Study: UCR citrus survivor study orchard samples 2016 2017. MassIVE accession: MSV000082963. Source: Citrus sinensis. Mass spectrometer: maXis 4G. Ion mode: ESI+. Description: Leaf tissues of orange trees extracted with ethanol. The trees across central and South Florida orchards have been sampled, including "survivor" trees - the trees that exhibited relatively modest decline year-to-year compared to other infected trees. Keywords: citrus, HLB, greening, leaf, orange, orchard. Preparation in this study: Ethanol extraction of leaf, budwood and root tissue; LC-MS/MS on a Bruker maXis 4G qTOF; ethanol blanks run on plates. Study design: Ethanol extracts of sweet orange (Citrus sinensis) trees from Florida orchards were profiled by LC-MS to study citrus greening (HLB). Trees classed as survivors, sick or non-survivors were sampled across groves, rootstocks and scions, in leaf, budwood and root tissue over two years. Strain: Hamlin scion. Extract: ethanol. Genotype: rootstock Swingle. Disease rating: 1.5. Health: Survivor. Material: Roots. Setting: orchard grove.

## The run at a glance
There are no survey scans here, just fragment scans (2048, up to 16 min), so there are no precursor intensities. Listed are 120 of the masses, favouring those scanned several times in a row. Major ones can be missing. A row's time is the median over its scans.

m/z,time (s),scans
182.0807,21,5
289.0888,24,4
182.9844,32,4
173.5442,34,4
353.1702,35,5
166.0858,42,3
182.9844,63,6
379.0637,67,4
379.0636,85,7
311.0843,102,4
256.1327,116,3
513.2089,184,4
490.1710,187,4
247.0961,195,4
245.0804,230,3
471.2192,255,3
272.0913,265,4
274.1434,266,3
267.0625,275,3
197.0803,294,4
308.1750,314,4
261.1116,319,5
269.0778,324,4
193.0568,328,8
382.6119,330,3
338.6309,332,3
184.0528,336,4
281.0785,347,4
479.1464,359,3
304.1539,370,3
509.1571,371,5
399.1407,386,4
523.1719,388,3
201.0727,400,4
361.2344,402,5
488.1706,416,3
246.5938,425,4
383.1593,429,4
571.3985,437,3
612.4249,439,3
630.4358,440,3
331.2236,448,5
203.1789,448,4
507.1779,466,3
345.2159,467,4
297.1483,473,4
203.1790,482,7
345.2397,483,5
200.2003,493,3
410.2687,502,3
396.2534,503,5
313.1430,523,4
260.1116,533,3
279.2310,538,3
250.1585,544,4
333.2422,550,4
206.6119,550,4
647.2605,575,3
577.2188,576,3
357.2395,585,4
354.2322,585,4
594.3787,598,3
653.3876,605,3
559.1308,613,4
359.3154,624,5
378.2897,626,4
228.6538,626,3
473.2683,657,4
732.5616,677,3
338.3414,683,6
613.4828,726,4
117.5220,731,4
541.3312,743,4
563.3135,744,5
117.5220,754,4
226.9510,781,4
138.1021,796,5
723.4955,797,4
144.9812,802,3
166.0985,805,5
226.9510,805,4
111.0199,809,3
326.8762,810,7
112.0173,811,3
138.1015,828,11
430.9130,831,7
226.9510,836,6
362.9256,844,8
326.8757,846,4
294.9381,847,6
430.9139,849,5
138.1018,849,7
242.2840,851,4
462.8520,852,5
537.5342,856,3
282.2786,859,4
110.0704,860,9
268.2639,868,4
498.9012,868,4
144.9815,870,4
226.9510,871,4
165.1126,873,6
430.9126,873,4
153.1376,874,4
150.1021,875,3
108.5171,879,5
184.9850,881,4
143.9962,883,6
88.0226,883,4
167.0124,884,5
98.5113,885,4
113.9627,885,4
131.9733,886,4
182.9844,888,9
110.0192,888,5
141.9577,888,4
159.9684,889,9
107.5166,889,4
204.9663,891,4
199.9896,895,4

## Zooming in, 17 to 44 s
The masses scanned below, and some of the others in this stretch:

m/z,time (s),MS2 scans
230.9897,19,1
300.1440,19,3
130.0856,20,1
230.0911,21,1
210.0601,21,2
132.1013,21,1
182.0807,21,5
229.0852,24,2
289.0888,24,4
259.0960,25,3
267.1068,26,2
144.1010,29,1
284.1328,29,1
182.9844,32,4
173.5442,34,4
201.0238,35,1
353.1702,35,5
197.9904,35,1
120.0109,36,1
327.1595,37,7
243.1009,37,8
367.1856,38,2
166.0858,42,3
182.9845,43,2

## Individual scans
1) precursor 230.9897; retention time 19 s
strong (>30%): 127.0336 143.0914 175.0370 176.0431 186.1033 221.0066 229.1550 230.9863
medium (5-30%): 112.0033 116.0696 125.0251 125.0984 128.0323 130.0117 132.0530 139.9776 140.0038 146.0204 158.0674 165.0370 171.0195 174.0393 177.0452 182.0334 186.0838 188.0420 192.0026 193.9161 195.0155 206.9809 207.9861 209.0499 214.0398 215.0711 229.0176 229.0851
Tentative composition C6H8KO7+. Another ion of the same compound would help confirm this.

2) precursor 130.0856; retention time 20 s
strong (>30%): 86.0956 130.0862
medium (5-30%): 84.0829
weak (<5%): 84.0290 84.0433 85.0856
Likely formula C6H11NO2 ([M+H]+, ion C6H12NO2+). Confidence 0.85.
Peak assignments:
m/z 130.0862 precursor
m/z 86.0956 C5H12N+ loss of CO2
m/z 84.0433 C4H6NO+ loss of C2H6O

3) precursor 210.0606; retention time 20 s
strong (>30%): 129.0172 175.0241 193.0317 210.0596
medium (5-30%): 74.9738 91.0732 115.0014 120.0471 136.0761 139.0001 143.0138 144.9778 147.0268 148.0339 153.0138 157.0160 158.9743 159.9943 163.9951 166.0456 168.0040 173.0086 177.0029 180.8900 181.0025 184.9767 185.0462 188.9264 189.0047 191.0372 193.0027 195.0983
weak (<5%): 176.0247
Composition C6H12NO7+; not identified further. Confidence 0.99.
Chance of each structure for C6H8O7 [M+NH4]+:
15% Citric acid, O=C(O)CC(O)(CC(=O)O)C(=O)O
85% not listed
Peak assignments:
m/z 210.0596 precursor
m/z 175.0241 C6H7O6+ loss of H2O + NH3
m/z 129.0172 C5H5O4+
m/z 115.0014 C4H3O4+

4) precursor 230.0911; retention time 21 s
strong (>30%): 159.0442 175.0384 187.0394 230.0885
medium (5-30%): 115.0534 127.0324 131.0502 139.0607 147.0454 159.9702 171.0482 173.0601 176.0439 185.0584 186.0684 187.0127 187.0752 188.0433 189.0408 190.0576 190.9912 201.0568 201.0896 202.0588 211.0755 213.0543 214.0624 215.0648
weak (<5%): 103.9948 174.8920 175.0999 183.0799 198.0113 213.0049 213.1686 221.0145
Tentative composition C14H13O3+. What was isolated is the M+1 isotope of that ion. Confidence 0.77.

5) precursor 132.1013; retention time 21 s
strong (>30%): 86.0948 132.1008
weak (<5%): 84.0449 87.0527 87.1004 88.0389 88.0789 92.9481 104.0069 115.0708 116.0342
Composition C6H14NO2+; not identified further. This scan alone may not settle the call.

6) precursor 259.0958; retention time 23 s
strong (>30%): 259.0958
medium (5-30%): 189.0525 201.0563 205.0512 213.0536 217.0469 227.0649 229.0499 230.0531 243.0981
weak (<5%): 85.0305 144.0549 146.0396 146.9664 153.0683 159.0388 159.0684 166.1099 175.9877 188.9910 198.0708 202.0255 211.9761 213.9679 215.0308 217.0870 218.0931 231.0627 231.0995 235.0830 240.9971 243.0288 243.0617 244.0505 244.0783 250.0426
Composition C15H15O4+; not identified further.

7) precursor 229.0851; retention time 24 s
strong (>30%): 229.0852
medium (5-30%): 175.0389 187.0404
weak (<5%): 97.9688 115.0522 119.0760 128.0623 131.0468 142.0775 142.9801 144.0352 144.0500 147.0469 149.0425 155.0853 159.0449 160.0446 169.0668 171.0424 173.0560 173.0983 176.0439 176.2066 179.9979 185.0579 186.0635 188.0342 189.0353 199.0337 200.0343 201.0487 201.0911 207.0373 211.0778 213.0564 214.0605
Likely formula C14H12O3 ([M+H]+, ion C14H13O3+). Confidence 0.80. Class: Coumarins and derivatives. This scan alone may not settle the call.
Chance of each structure for C14H12O3 [M+H]+:
8% Seselin, CC1(C)C=Cc2c(ccc3ccc(=O)oc23)O1
7% angenomalin, C=C(C)C1Cc2c(ccc3ccc(=O)oc23)O1
85% not listed
Peak assignments:
m/z 229.0852 precursor
m/z 201.0911 C13H13O2+ loss of CO
m/z 185.0579 C12H9O2+ loss of C2H4O
m/z 175.0389 C10H7O3+ loss of C4H6
m/z 171.0424 C11H7O2+ loss of C3H6O
m/z 159.0449 C10H7O2+ loss of C4H6O
m/z 155.0853 C12H11+ loss of C2H2O3

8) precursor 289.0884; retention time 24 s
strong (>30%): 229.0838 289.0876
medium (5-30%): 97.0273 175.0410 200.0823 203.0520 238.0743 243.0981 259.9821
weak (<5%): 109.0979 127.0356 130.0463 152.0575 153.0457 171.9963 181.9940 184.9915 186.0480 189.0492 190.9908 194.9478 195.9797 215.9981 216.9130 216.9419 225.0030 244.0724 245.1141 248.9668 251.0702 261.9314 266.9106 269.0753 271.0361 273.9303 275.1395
Composition C10H18NaO8+; not identified further. This scan alone may not settle the call.

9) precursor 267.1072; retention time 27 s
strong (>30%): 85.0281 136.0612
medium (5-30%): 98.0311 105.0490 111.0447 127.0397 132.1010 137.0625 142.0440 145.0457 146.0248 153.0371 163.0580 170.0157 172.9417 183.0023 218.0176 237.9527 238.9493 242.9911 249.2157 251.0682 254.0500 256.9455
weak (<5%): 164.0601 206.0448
Tentative composition C10H19O8+. This scan alone may not settle the call. Some main peaks are unassigned, so the spectrum may be mixed.

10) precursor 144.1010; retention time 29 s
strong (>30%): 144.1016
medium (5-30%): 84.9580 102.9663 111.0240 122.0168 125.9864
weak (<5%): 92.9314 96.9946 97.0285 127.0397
Composition C7H14NO2+; not identified further. This scan alone may not settle the call.

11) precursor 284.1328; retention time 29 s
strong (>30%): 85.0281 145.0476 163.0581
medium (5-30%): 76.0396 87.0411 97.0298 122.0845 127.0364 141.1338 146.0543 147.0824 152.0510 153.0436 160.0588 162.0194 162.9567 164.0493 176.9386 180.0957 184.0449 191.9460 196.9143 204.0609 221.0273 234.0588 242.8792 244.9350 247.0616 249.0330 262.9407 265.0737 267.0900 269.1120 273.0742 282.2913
Tentative composition C10H22NO8+. This scan alone may not settle the call. Some main peaks are unassigned, so the spectrum may be mixed.

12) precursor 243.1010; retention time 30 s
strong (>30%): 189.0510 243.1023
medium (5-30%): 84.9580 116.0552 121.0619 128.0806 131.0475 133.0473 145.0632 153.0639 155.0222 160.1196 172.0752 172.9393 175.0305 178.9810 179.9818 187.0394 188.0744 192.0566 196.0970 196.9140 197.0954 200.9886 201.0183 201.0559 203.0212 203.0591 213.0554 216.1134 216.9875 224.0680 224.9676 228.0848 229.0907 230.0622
Composition C15H15O3+; not identified further. This scan alone may not settle the call. Some main peaks are unassigned, so the spectrum may be mixed.

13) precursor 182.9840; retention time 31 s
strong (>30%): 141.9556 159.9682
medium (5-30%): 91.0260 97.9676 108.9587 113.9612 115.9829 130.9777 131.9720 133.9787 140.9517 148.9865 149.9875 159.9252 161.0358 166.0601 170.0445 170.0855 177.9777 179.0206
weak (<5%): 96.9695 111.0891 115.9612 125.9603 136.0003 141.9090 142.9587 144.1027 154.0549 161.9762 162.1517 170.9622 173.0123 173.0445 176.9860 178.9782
Likely inorganic or metal-containing ion. Confidence 0.80.

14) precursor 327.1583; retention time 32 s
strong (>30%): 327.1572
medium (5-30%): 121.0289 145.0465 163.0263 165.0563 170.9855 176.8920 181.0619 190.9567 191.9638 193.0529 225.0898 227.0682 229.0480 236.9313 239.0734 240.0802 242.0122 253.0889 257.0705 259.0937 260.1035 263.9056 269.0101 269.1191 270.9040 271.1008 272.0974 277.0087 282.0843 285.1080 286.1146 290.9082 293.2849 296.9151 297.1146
Tentative composition C20H23O4+. Some main peaks are unassigned, so the spectrum may be mixed.

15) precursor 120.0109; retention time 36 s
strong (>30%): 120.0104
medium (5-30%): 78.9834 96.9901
Composition C3H6NO2S+; not identified further. This scan alone may not settle the call.

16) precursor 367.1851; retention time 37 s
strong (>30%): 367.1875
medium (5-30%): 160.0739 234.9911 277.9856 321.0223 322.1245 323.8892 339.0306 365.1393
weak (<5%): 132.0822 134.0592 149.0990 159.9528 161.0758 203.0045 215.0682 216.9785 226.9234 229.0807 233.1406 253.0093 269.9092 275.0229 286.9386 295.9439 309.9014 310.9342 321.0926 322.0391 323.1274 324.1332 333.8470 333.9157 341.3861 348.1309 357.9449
Composition C18H27N2O6+; not identified further. This scan alone may not settle the call.

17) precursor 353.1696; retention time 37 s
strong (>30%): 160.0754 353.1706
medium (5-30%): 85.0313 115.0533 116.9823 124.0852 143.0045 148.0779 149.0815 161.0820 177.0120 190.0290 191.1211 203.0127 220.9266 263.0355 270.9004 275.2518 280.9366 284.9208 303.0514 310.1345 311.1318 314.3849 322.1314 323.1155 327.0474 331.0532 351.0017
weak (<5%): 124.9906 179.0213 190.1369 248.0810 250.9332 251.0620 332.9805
Tentatively CNCCc1c[nH]c2ccc(OC3OC(CO)C(O)C(O)C3O)cc12 or a related isomer (C17H24N2O6, [M+H]+). This scan alone may not settle the call. Confidence 0.58.
Peak assignments:
m/z 353.1706 precursor
m/z 161.0820 C7H13O4+
m/z 160.0754 C10H10NO+
m/z 116.9823 C3HO5+
m/z 115.0533 C9H7+

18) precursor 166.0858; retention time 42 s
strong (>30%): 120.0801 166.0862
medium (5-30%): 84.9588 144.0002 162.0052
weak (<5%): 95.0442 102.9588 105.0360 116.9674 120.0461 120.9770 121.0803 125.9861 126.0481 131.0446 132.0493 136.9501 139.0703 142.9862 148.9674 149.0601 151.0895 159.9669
Phenylalanine, NC(Cc1ccccc1)C(=O)O; C9H11NO2, [M+H]+. No standard was run. Confidence 0.92. Class: Carboxylic acids and derivatives. This scan alone may not settle the call.
Chance of each structure for C9H11NO2 [M+H]+:
92% Phenylalanine, NC(Cc1ccccc1)C(=O)O
8% not listed
Peak assignments:
m/z 166.0862 precursor
m/z 149.0601 C9H9O2+ loss of NH3
m/z 120.0801 C8H10N+ phenylalanine immonium

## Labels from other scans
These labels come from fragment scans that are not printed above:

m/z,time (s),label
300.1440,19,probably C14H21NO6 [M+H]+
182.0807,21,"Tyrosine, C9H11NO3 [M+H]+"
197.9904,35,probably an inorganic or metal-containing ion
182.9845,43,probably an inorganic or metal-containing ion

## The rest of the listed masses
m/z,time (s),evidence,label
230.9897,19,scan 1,tentatively C6H8KO7+
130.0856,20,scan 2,probably C6H11NO2 [M+H]+
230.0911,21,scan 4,perhaps an isotope peak of C14H13O3+
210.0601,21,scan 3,C6H12NO7+
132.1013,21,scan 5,probably C6H14NO2+
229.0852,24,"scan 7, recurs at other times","probably C14H12O3 [M+H]+ (perhaps background, or a peak's tail)"
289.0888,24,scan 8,probably C10H18NaO8+
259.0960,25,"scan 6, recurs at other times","probably C15H15O4+ (perhaps background, or a peak's tail)"
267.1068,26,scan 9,tentatively C10H19O8+ (the spectrum may be mixed)
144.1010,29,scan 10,probably C7H14NO2+
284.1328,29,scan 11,tentatively C10H22NO8+ (the spectrum may be mixed)
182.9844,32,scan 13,probably an inorganic or metal-containing ion
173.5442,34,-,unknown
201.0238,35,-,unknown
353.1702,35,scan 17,"tentatively CNCCc1c[nH]c2ccc(OC3OC(CO)C(O)C(O)C3O)cc12 or an isomer, C17H24N2O6 [M+H]+"
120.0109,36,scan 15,probably C3H6NO2S+
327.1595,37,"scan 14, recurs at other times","tentatively C20H23O4+ (the spectrum may be mixed) (perhaps background, or a peak's tail)"
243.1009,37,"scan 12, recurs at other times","probably C15H15O3+ (the spectrum may be mixed) (perhaps background, or a peak's tail)"
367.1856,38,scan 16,probably C18H27N2O6+
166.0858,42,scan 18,"likely Phenylalanine, C9H11NO2 [M+H]+"